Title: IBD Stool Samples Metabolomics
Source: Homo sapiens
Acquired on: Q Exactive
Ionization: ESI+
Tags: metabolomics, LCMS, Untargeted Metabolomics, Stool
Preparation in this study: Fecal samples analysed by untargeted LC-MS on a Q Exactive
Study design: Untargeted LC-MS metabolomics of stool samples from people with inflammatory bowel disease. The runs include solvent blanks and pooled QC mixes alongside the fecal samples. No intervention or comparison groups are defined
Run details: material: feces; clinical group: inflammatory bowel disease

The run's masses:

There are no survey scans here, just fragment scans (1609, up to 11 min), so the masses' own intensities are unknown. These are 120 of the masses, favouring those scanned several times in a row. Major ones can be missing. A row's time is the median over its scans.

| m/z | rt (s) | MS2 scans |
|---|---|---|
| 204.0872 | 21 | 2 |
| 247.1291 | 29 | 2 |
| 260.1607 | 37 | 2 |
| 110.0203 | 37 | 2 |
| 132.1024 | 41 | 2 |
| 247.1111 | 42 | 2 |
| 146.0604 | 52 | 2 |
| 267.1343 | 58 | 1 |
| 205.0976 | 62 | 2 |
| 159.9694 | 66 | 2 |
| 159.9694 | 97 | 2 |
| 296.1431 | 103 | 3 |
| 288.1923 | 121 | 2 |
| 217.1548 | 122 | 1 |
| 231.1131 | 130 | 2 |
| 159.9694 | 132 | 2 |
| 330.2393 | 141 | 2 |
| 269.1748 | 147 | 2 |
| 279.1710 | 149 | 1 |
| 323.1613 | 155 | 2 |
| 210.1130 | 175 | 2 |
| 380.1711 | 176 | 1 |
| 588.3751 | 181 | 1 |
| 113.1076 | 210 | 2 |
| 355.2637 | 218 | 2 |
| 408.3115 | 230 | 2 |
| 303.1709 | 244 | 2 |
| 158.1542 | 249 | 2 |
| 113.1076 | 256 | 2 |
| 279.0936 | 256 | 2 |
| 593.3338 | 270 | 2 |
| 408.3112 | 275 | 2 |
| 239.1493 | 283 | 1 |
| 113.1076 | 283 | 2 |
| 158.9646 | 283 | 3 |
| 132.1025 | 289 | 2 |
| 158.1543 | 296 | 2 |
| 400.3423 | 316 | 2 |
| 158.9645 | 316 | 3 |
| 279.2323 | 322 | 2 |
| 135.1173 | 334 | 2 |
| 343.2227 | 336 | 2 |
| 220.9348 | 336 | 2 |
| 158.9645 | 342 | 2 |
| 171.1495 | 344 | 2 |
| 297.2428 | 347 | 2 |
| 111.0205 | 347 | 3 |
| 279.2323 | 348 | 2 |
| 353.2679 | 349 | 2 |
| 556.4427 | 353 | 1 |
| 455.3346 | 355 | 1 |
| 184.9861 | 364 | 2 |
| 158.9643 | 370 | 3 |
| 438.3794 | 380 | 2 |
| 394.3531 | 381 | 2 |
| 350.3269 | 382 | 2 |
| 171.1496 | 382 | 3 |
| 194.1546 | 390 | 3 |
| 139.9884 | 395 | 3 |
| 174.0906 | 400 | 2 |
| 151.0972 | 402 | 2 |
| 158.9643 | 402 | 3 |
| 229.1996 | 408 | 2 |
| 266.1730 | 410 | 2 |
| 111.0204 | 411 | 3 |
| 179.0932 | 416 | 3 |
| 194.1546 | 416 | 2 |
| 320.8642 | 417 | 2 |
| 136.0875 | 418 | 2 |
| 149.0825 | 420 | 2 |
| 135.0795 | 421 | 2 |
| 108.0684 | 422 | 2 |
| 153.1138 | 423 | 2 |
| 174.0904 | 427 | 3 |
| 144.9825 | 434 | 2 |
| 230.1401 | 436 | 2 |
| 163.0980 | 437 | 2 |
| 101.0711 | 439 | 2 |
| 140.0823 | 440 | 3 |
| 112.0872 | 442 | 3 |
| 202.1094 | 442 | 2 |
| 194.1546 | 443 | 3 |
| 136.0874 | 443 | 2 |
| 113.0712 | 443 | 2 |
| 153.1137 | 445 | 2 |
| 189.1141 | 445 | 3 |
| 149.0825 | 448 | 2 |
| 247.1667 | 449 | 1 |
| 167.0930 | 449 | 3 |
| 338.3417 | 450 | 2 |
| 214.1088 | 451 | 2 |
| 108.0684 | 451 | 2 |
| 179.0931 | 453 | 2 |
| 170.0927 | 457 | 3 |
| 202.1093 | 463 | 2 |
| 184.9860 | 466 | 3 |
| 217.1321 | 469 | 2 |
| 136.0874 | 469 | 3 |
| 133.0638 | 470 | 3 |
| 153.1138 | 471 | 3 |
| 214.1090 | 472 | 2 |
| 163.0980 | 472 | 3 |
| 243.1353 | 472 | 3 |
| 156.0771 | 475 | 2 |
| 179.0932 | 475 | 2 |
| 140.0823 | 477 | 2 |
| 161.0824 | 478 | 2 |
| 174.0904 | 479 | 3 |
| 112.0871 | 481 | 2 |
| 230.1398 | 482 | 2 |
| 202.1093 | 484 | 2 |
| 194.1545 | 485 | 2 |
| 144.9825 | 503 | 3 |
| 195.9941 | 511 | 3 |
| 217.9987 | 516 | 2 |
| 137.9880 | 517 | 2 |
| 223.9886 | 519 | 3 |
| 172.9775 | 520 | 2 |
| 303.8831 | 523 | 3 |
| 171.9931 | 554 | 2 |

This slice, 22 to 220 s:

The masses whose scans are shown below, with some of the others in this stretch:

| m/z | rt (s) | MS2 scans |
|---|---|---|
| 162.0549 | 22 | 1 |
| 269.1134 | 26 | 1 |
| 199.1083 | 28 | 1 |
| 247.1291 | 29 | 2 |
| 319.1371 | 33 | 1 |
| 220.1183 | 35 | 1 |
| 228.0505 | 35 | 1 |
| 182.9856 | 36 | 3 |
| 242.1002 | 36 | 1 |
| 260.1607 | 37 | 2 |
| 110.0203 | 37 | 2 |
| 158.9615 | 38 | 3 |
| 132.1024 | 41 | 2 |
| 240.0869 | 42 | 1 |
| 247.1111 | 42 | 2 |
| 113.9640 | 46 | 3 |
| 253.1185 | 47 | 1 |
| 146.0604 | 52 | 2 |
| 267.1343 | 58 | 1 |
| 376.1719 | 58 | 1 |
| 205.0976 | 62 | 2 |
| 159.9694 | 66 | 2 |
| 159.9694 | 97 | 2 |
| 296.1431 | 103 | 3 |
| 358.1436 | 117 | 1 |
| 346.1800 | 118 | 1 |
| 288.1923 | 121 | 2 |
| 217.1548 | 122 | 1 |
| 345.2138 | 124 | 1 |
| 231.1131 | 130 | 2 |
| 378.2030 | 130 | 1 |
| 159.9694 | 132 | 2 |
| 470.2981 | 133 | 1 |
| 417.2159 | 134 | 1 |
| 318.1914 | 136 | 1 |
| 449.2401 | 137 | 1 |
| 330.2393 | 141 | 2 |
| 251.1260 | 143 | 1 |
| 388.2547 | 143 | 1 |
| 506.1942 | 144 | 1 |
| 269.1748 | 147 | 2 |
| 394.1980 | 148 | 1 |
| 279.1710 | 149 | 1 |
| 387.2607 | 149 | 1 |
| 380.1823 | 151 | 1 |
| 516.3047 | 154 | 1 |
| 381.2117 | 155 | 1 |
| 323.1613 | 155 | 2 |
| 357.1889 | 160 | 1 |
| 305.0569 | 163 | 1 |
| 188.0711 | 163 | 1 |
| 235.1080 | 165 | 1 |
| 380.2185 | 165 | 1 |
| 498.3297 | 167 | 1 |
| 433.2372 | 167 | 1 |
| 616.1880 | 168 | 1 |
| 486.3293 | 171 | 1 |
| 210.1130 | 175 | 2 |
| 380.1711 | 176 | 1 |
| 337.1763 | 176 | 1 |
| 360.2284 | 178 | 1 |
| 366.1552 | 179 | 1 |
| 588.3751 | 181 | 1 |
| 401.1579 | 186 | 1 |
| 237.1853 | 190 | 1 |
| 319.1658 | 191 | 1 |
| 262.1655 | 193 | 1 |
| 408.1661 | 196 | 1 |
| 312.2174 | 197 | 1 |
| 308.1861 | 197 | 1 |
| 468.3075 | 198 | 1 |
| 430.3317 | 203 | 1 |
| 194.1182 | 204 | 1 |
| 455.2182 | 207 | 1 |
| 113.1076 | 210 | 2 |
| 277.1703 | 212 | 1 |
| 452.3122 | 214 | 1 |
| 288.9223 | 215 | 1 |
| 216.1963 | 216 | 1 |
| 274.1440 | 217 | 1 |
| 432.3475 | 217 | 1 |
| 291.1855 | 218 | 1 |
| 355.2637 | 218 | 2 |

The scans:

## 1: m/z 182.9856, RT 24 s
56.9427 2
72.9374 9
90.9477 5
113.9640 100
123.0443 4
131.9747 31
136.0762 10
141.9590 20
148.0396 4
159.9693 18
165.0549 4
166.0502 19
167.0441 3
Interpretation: Reads as inorganic or metal-containing ion.

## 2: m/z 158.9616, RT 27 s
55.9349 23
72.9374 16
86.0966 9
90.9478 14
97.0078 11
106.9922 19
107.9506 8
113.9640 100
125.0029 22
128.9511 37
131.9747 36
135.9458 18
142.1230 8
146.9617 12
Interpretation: Reads as salt cluster ion.

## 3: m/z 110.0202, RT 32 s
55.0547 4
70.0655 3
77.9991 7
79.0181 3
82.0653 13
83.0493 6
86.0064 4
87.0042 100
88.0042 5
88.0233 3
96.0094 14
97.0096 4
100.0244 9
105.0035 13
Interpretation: Reads as inorganic or metal-containing ion.

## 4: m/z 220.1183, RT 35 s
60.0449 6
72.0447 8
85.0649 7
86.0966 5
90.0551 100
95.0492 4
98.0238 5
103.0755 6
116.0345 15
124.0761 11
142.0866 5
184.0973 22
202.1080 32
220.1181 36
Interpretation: [M+H]+, C9H17NO5, CC(C)(CO)C(O)C(=O)NCCC(=O)O, pantothenic acid [level 2] Isomers are not excluded. Belongs to Organic oxygen compounds > Organooxygen compounds.
Peak formulas, by exact mass:
  72.0447 C3H6NO+
  85.0649 C5H9O+
  86.0966 C5H12N+
  90.0551 C3H8NO2+
  95.0492 C6H7O+
  98.0238 C4H4NO2+
  103.0755 C5H11O2+ (piece *C(O)C(C)(C)CO)
  116.0345 C4H6NO3+ (piece *C(=O)NCCC(=O)O)
  124.0761 C7H10NO+
  142.0866 C7H12NO2+ (C2H6O3 lost)
  184.0973 C9H14NO3+ (2 H2O lost)
  202.1080 C9H16NO4+ (H2O lost)
  220.1181 C9H18NO5+ precursor

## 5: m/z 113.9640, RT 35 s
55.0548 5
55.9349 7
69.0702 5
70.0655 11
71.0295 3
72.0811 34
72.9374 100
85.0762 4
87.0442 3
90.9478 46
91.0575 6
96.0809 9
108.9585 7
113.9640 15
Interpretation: Probably not a sample metabolite as such: iron adduct ion, FeC2H4NO+. A better scan would help confirm this.

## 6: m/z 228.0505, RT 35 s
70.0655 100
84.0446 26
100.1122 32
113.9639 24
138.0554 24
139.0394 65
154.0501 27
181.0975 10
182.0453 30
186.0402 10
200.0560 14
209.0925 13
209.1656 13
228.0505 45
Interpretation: Ion formula C9H10NO6+; adduct and structure open.
Peak formulas, by exact mass:
  84.0446 C4H6NO+
  138.0554 C7H8NO2+ (C2H2O4 lost)
  139.0394 C7H7O3+ (C2H3NO3 lost)
  154.0501 C7H8NO3+ (C2H2O3 lost)
  182.0453 C8H8NO4+ (CH2O2 lost)
  186.0402 C7H8NO5+ (C2H2O lost)
  200.0560 C8H10NO5+ (CO lost)
  228.0505 C9H10NO6+ precursor

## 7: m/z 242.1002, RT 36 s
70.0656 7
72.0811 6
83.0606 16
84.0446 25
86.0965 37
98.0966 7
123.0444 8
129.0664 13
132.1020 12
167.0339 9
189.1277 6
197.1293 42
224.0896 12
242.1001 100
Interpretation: Appears at about the same time as scan 4, and the two masses fit one molecule, C9H17NO5, as [M+H]+ there and [M+Na]+ here. So this ion is probably C9H17NNaO5+.
Peak formulas, by exact mass:
  70.0656 C4H8N+
  72.0811 C4H10N+
  84.0446 C4H6NO+
  86.0965 C5H12N+
  98.0966 C6H12N+
  123.0444 C7H7O2+
  132.1020 C6H14NO2+
  224.0896 C9H15NNaO4+ (H2O lost)
  242.1001 C9H17NNaO5+ precursor

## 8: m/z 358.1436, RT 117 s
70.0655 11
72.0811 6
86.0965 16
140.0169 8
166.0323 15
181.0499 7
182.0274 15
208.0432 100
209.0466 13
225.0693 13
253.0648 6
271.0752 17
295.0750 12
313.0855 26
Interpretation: Ion formula probably C15H24N3O5S+. Likely class: Carboxylic acids and derivatives.
Possible structures for C15H20N2O5S [M+NH4]+ (probability):
  CCOC(=O)C(CSc1cc(NC(C)=O)ccc1O)NC(C)=O (in silico): 11%
  not listed: 89%
Peak formulas, by exact mass:
  70.0655 C4H8N+
  72.0811 C4H10N+
  86.0965 C5H12N+
  140.0169 C6H6NOS+
  166.0323 C8H8NOS+
  181.0499 C9H9O4+
  182.0274 C8H8NO2S+
  208.0432 C10H10NO2S+
  225.0693 C10H13N2O2S+
  253.0648 C11H13N2O3S+
  271.0752 C11H15N2O4S+ (C4H9NO lost)
  295.0750 C13H15N2O4S+
  313.0855 C13H17N2O5S+ (C2H7N lost)

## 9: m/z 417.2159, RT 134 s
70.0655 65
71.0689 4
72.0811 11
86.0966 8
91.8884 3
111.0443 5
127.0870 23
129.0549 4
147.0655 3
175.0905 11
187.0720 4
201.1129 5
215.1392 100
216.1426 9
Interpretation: Fragments with one fitting formula: 127.0870 C6H11N2O+, 111.0443 C6H7O2+, 86.0966 C5H12N+, 72.0811 C4H10N+, 70.0655 C4H8N+. Commonly read as 70.0655 (proline immonium), though other structures fit. Formula: undetermined. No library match.

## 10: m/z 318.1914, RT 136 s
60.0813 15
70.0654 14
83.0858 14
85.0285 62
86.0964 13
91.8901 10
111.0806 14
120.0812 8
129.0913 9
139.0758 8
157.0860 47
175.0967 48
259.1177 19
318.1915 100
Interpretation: acylcarnitine; CAR 8:1;O2; C15H27NO6; [M+H]+. Only the carbons, unsaturation and extra oxygens of the chain are known.
Peak formulas, by exact mass:
  60.0813 C3H10N+
  70.0654 C4H8N+
  83.0858 C6H11+
  85.0285 C4H5O2+
  86.0964 C5H12N+
  111.0806 C7H11O+
  120.0812 C8H10N+
  129.0913 C7H13O2+
  139.0758 C8H11O2+
  157.0860 C8H13O3+
  175.0967 C8H15O4+
  259.1177 C12H19O6+ (C3H9N lost)
  318.1915 C15H28NO6+ precursor

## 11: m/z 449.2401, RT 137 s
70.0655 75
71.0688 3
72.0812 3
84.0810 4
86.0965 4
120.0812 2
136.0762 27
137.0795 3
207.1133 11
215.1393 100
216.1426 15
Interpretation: C22H33N4O6+; most likely C22H32N4O6 as [M+H]+. No structure assigned.
Possible structures for C22H32N4O6 [M+H]+ (probability):
  CC(N)C(=O)NC(Cc1ccc(O)cc1)C(=O)N1CCCC1C(=O)NC(C(=O)O)C(C)C (in silico): 9%
  CC(NC(=O)C(N)Cc1ccc(O)cc1)C(=O)N1CCCC1C(=O)NC(C(=O)O)C(C)C (in silico): 5%
  not listed: 86%
Peak formulas, by exact mass:
  70.0655 C4H8N+
  84.0810 C5H10N+
  86.0965 C5H12N+
  136.0762 C8H10NO+
  207.1133 C11H15N2O2+
  215.1393 C10H19N2O3+

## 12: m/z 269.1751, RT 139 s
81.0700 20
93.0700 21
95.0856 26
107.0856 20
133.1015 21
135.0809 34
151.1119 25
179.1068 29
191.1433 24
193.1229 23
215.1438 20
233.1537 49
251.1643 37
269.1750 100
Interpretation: Level 3: related to the [M+H-H2O]+ ion of Dihydroartemisinin, CC1CCC2C(C)C(O)OC3OC4(C)CCC1C32OO4, with +H2 (+2.0157 Da). Ion formula C15H25O4+. The formula is firmer than the structure.
Peak formulas, by exact mass:
  81.0700 C6H9+
  93.0700 C7H9+
  95.0856 C7H11+
  107.0856 C8H11+
  133.1015 C10H13+
  135.0809 C9H11O+
  151.1119 C10H15O+
  191.1433 C13H19O+ (C2H6O3 lost)
  193.1229 C12H17O2+ (C3H8O2 lost)
  215.1438 C15H19O+ (3 H2O lost)
  233.1537 C15H21O2+ (2 H2O lost)
  251.1643 C15H23O3+ (H2O lost)
  269.1750 C15H25O4+ precursor

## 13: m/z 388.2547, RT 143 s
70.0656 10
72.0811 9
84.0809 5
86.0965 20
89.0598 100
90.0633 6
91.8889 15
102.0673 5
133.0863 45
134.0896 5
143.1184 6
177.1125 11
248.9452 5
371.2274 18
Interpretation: Ion formula C16H38NO9+; adduct and structure open. Likely class: Organooxygen compounds.
Peak formulas, by exact mass:
  89.0598 C4H9O2+
  133.0863 C6H13O3+
  177.1125 C8H17O4+
  371.2274 C16H35O9+ (NH3 lost)

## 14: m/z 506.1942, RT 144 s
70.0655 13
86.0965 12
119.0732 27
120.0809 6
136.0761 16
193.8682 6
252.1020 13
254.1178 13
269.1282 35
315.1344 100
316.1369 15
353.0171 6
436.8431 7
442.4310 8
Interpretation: C27H28N3O7+; most likely C27H27N3O7 as [M+H]+. No structure assigned. Likely class: Carboxylic acids and derivatives.
Peak formulas, by exact mass:
  70.0655 C4H8N+
  86.0965 C5H12N+
  119.0732 C8H9N+•
  120.0809 C8H10N+
  136.0761 C8H10NO+
  252.1020 C16H14NO2+
  254.1178 C16H16NO2+
  269.1282 C16H17N2O2+
  315.1344 C17H19N2O4+

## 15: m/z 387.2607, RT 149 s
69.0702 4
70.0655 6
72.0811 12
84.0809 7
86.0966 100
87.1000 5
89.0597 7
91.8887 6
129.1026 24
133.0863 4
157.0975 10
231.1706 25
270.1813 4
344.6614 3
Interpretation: C18H35N4O5+; most likely C18H34N4O5 as [M+H]+. No structure assigned. Likely class: Polypeptides.
Peak formulas, by exact mass:
  70.0655 C4H8N+
  72.0811 C4H10N+
  84.0809 C5H10N+
  86.0966 C5H12N+
  129.1026 C6H13N2O+
  157.0975 C7H13N2O2+
  231.1706 C11H23N2O3+
  270.1813 C13H24N3O3+

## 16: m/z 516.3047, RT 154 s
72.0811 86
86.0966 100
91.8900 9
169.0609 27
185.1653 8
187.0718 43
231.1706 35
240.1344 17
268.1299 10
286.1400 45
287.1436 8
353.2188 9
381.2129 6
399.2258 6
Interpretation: C23H42N5O8+; most likely C23H41N5O8 as [M+H]+. No structure assigned.
Peak formulas, by exact mass:
  72.0811 C4H10N+
  86.0966 C5H12N+
  169.0609 C7H9N2O3+
  185.1653 C10H21N2O+
  187.0718 C7H11N2O4+
  231.1706 C11H23N2O3+
  240.1344 C11H18N3O3+
  268.1299 C12H18N3O4+
  286.1400 C12H20N3O5+
  353.2188 C17H29N4O4+

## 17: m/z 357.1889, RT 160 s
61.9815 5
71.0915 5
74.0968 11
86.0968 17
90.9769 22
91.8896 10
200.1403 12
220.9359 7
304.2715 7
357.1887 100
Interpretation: Fragments with one fitting formula: 86.0968 C5H12N+, 74.0968 C4H12N+. Commonly read as 86.0968 (leucine or isoleucine immonium), though other structures fit. Formula: undetermined. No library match.

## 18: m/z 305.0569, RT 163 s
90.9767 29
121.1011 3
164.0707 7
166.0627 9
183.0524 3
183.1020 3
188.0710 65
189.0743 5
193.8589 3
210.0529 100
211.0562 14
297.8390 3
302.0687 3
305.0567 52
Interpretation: Ion formula probably C12H14N2NaO4S+. Another ion of the same compound would help confirm this.
Peak formulas, by exact mass:
  164.0707 C9H10NO2+
  166.0627 C10H9NNa+
  188.0710 C11H10NO2+
  210.0529 C11H9NNaO2+ (CH5NO2S lost)
  305.0567 C12H14N2NaO4S+ precursor

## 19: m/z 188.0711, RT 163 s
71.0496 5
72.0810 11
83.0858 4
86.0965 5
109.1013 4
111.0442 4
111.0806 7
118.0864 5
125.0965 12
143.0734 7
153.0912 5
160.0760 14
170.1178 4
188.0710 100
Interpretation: Losses from the precursor: CO to 160.0760. Fragments with one fitting formula: 125.0965 C8H13O+, 111.0806 C7H11O+, 109.1013 C8H13+. Formula: undetermined. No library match.

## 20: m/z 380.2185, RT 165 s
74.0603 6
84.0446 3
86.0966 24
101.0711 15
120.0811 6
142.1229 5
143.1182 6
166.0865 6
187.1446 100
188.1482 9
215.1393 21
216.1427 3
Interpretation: C19H30N3O5+; most likely C19H29N3O5 as [M+H]+. No structure assigned. Likely class: Polypeptides.
Possible structures for C19H29N3O5 [M+H]+ (probability):
  Thr-Ile-Phe, CCC(C)C(NC(=O)C(N)C(C)O)C(=O)NC(Cc1ccccc1)C(=O)O: 44%
  Thr-Leu-Phe, CC(C)CC(NC(=O)C(N)C(C)O)C(=O)NC(Cc1ccccc1)C(=O)O: 7%
  not listed: 49%
Peak formulas, by exact mass:
  74.0603 C3H8NO+
  86.0966 C5H12N+
  101.0711 C4H9N2O+
  120.0811 C8H10N+
  142.1229 C8H16NO+
  143.1182 C7H15N2O+
  166.0865 C9H12NO2+
  187.1446 C9H19N2O2+
  215.1393 C10H19N2O3+

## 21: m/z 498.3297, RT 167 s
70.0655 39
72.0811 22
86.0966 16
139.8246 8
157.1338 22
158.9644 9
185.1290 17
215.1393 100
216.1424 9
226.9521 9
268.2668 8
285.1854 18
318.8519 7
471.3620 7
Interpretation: Fragments with one fitting formula: 157.1338 C8H17N2O+, 86.0966 C5H12N+, 72.0811 C4H10N+, 70.0655 C4H8N+. Commonly read as 86.0966 (leucine or isoleucine immonium), 70.0655 (proline immonium), though other structures fit. Formula: undetermined. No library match.

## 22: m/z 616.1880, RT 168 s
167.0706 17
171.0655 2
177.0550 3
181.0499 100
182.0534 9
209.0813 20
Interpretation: C26H34NO16+; most likely C26H30O16 as [M+NH4]+. No structure assigned.
Peak formulas, by exact mass:
  167.0706 C9H11O3+
  181.0499 C9H9O4+
  209.0813 C11H13O4+

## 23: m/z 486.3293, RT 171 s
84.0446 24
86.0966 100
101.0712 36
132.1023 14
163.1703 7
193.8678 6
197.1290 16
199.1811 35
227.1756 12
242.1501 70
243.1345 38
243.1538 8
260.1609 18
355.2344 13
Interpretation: C23H44N5O6+; most likely C23H43N5O6 as [M+H]+. No structure assigned.
Peak formulas, by exact mass:
  84.0446 C4H6NO+
  86.0966 C5H12N+
  101.0712 C4H9N2O+
  132.1023 C6H14NO2+
  197.1290 C10H17N2O2+
  199.1811 C11H23N2O+
  227.1756 C12H23N2O2+
  242.1501 C11H20N3O3+
  243.1345 C11H19N2O4+
  260.1609 C11H22N3O4+
  355.2344 C17H31N4O4+

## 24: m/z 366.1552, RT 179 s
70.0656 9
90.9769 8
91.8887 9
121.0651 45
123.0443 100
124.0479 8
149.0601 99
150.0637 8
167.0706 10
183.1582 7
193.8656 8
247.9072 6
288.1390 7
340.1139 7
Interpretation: C18H24NO7+; most likely C18H20O7 as [M+NH4]+. No structure assigned.
Peak formulas, by exact mass:
  121.0651 C8H9O+
  123.0443 C7H7O2+
  149.0601 C9H9O2+
  167.0706 C9H11O3+

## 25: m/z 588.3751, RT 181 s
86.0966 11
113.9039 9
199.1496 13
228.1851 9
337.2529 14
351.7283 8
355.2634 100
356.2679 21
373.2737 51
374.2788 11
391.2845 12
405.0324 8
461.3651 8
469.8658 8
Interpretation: Ion formula probably C30H54NO10+. Another ion of the same compound would help confirm this. Some main peaks are unassigned, so the spectrum may be mixed.

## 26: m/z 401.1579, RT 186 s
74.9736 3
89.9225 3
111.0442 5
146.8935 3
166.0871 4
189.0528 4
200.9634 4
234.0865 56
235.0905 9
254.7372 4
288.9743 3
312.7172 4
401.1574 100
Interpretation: C20H26NaO7+; most likely C20H26O7 as [M+Na]+. No structure assigned. Another ion of the same compound would help confirm this.
Peak formulas, by exact mass:
  111.0442 C6H7O2+
  189.0528 C9H10NaO3+
  234.0865 C11H15NaO4+•
  401.1574 C20H26NaO7+ precursor

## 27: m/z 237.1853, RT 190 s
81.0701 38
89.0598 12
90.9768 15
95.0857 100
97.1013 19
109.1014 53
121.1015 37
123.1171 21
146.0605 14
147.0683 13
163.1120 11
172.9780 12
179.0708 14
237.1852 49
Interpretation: Ion formula C15H25O2+; adduct and structure open.
Peak formulas, by exact mass:
  81.0701 C6H9+
  95.0857 C7H11+
  97.1013 C7H13+
  109.1014 C8H13+
  121.1015 C9H13+
  123.1171 C9H15+
  163.1120 C11H15O+ (C4H10O lost)
  237.1852 C15H25O2+ precursor

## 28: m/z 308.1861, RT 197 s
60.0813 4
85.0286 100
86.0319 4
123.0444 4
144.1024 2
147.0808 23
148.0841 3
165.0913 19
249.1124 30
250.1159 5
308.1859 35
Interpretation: Ion formula C17H26NO4+; adduct and structure open.
Peak formulas, by exact mass:
  60.0813 C3H10N+
  85.0286 C4H5O2+
  123.0444 C7H7O2+
  147.0808 C10H11O+
  165.0913 C10H13O2+
  249.1124 C14H17O4+ (C3H9N lost)
  308.1859 C17H26NO4+ precursor

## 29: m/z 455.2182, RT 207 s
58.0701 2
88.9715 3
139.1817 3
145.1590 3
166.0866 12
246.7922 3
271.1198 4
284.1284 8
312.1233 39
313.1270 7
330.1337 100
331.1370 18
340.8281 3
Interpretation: Ion formula probably C25H31N2O6+.
Peak formulas, by exact mass:
  166.0866 C9H12NO2+
  284.1284 C17H18NO3+
  312.1233 C18H18NO4+
  330.1337 C18H20NO5+

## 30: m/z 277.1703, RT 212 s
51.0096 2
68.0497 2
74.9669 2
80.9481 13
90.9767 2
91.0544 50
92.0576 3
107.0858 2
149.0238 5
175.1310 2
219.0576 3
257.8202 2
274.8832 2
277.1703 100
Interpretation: Ion formula C19H21N2+; adduct and structure open.
Peak formulas, by exact mass:
  91.0544 C7H7+
  107.0858 C8H11+
  277.1703 C19H21N2+ precursor

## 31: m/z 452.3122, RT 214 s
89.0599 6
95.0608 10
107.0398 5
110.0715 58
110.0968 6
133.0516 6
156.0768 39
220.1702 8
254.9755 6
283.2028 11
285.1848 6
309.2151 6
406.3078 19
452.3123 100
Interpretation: C24H42N3O5+; most likely C24H41N3O5 as [M+H]+. No structure assigned.
Possible structures for C24H41N3O5 [M+H]+ (probability):
  O=C(O)CCCCCCCCCCCCCCCCC(=O)NC(Cc1cnc[nH]1)C(=O)O (in silico): 12%
  O=C(CCCCCCCC1OC1CCCCCCCCO)NC(Cc1cnc[nH]1)C(=O)O (in silico): 7%
  not listed: 81%
Peak formulas, by exact mass:
  95.0608 C5H7N2+
  110.0715 C5H8N3+
  110.0968 C7H12N+
  133.0516 C8H7NO+•
  156.0768 C6H10N3O2+
  220.1702 C14H22NO+
  283.2028 C15H27N2O3+
  406.3078 C23H40N3O3+ (CH2O2 lost)
  452.3123 C24H42N3O5+ precursor

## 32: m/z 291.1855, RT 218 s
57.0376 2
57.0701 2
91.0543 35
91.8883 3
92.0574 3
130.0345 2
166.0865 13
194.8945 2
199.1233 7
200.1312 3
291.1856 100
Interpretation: [M]+ of C20H23N2; best candidate, uncertain: 1,3-dibenzyl-2,4,5-trimethyl-1H-imidazol-3-ium, Cc1c(C)[n+](Cc2ccccc2)c(C)n1Cc1ccccc1.
Possible structures for C20H23N2 [M]+ (probability):
  1,3-dibenzyl-2,4,5-trimethyl-1H-imidazol-3-ium, Cc1c(C)[n+](Cc2ccccc2)c(C)n1Cc1ccccc1: 60%
  not listed: 40%
Peak formulas, by exact mass:
  57.0701 C4H9+
  91.0543 C7H7+
  199.1233 C13H15N2+ (C7H8 lost)
  291.1856 C20H23N2+ precursor

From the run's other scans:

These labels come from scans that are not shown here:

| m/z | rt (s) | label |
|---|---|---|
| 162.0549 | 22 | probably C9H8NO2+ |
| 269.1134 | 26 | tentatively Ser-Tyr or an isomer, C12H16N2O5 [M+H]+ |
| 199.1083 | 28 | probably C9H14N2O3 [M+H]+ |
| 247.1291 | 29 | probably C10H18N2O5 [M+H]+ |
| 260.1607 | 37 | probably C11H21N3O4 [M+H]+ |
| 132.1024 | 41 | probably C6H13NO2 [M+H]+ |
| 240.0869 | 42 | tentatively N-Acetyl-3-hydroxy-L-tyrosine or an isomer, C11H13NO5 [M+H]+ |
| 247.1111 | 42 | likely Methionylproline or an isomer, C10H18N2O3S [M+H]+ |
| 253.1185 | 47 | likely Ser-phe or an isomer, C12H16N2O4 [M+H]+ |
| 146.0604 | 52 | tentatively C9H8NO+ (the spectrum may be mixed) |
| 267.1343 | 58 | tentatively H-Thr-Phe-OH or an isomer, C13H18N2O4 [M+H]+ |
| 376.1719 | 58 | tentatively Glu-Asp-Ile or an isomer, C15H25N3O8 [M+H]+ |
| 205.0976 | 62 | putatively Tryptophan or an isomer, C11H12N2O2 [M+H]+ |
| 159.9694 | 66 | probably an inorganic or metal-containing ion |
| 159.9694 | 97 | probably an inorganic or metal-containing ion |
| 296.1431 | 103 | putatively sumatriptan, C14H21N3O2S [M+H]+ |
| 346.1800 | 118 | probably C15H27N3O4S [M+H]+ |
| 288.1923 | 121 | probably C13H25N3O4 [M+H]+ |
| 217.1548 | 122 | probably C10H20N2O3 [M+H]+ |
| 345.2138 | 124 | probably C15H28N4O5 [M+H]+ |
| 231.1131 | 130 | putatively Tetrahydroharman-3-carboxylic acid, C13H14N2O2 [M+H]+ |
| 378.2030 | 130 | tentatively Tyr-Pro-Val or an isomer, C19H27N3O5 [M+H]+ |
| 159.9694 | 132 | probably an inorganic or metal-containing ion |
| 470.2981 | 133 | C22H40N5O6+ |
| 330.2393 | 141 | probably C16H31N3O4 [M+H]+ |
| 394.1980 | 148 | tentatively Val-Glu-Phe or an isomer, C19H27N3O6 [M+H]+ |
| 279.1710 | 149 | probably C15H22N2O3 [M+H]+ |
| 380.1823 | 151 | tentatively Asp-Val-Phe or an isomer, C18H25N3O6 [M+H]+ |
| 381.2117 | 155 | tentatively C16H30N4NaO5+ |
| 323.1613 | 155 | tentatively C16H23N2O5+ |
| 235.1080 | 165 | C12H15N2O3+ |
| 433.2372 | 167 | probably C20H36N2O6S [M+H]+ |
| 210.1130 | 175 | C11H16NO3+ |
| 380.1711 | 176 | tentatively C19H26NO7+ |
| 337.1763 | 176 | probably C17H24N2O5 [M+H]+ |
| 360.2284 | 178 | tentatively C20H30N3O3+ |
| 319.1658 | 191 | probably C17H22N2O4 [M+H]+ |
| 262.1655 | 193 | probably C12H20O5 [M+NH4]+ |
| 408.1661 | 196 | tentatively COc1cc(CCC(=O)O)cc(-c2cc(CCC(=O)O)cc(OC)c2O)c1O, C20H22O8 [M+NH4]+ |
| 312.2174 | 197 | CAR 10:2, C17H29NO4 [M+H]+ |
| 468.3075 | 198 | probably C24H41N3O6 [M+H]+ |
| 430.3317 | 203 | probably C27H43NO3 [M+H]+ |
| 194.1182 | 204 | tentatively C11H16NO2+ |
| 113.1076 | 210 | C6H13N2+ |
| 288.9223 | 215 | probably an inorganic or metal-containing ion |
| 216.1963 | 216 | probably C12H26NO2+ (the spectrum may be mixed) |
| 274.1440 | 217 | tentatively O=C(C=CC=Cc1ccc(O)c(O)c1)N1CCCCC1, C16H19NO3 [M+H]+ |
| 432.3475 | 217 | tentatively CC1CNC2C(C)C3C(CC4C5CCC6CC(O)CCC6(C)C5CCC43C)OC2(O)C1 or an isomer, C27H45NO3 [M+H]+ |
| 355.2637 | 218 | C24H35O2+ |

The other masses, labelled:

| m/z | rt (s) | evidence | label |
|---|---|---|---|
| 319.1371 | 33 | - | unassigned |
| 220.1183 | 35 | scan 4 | putatively pantothenic acid, C9H17NO5 [M+H]+ |
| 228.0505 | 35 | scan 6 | C9H10NO6+ |
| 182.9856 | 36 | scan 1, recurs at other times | probably an inorganic or metal-containing ion (perhaps background, or a peak's tail) |
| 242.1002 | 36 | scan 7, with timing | probably [M+Na]+ of the molecule that gives 220.1183 (putatively pantothenic acid) |
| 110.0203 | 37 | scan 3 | probably an inorganic or metal-containing ion |
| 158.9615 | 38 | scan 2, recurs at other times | probably a salt cluster ion (perhaps background, or a peak's tail) |
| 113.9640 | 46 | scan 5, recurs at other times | probably an iron adduct ion (perhaps background, or a peak's tail) |
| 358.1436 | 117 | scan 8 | tentatively C15H24N3O5S+ |
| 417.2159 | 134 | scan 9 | unassigned |
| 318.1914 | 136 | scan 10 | CAR 8:1;O2, C15H27NO6 [M+H]+ |
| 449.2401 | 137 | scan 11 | probably C22H32N4O6 [M+H]+ |
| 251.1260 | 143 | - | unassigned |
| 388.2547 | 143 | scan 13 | C16H38NO9+ |
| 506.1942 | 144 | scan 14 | probably C27H27N3O7 [M+H]+ |
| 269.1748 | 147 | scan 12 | C15H25O4+ |
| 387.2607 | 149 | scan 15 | probably C18H34N4O5 [M+H]+ |
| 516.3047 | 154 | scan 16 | probably C23H41N5O8 [M+H]+ |
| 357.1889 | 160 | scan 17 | unassigned |
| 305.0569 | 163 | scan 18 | tentatively C12H14N2NaO4S+ |
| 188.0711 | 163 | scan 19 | unassigned |
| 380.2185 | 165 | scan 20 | probably C19H29N3O5 [M+H]+ |
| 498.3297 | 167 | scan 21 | unassigned |
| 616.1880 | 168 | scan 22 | probably C26H30O16 [M+NH4]+ |
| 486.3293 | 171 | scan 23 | probably C23H43N5O6 [M+H]+ |
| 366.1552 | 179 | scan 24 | probably C18H20O7 [M+NH4]+ |
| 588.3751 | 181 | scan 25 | tentatively C30H54NO10+ (the spectrum may be mixed) |
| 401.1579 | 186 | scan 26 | probably C20H26O7 [M+Na]+ |
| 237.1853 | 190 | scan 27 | C15H25O2+ |
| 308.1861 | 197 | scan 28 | C17H26NO4+ |
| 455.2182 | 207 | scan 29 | tentatively C25H31N2O6+ |
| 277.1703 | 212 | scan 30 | C19H21N2+ |
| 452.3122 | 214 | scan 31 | probably C24H41N3O5 [M+H]+ |
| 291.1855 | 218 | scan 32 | tentatively 1,3-dibenzyl-2,4,5-trimethyl-1H-imidazol-3-ium, C20H23N2 [M]+, usually a lab contaminant |

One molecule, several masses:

- At 35 s, 2 masses probably come from one molecule, putatively pantothenic acid (C9H17NO5): 220.1183 [M+H]+ and 242.1002 [M+Na]+.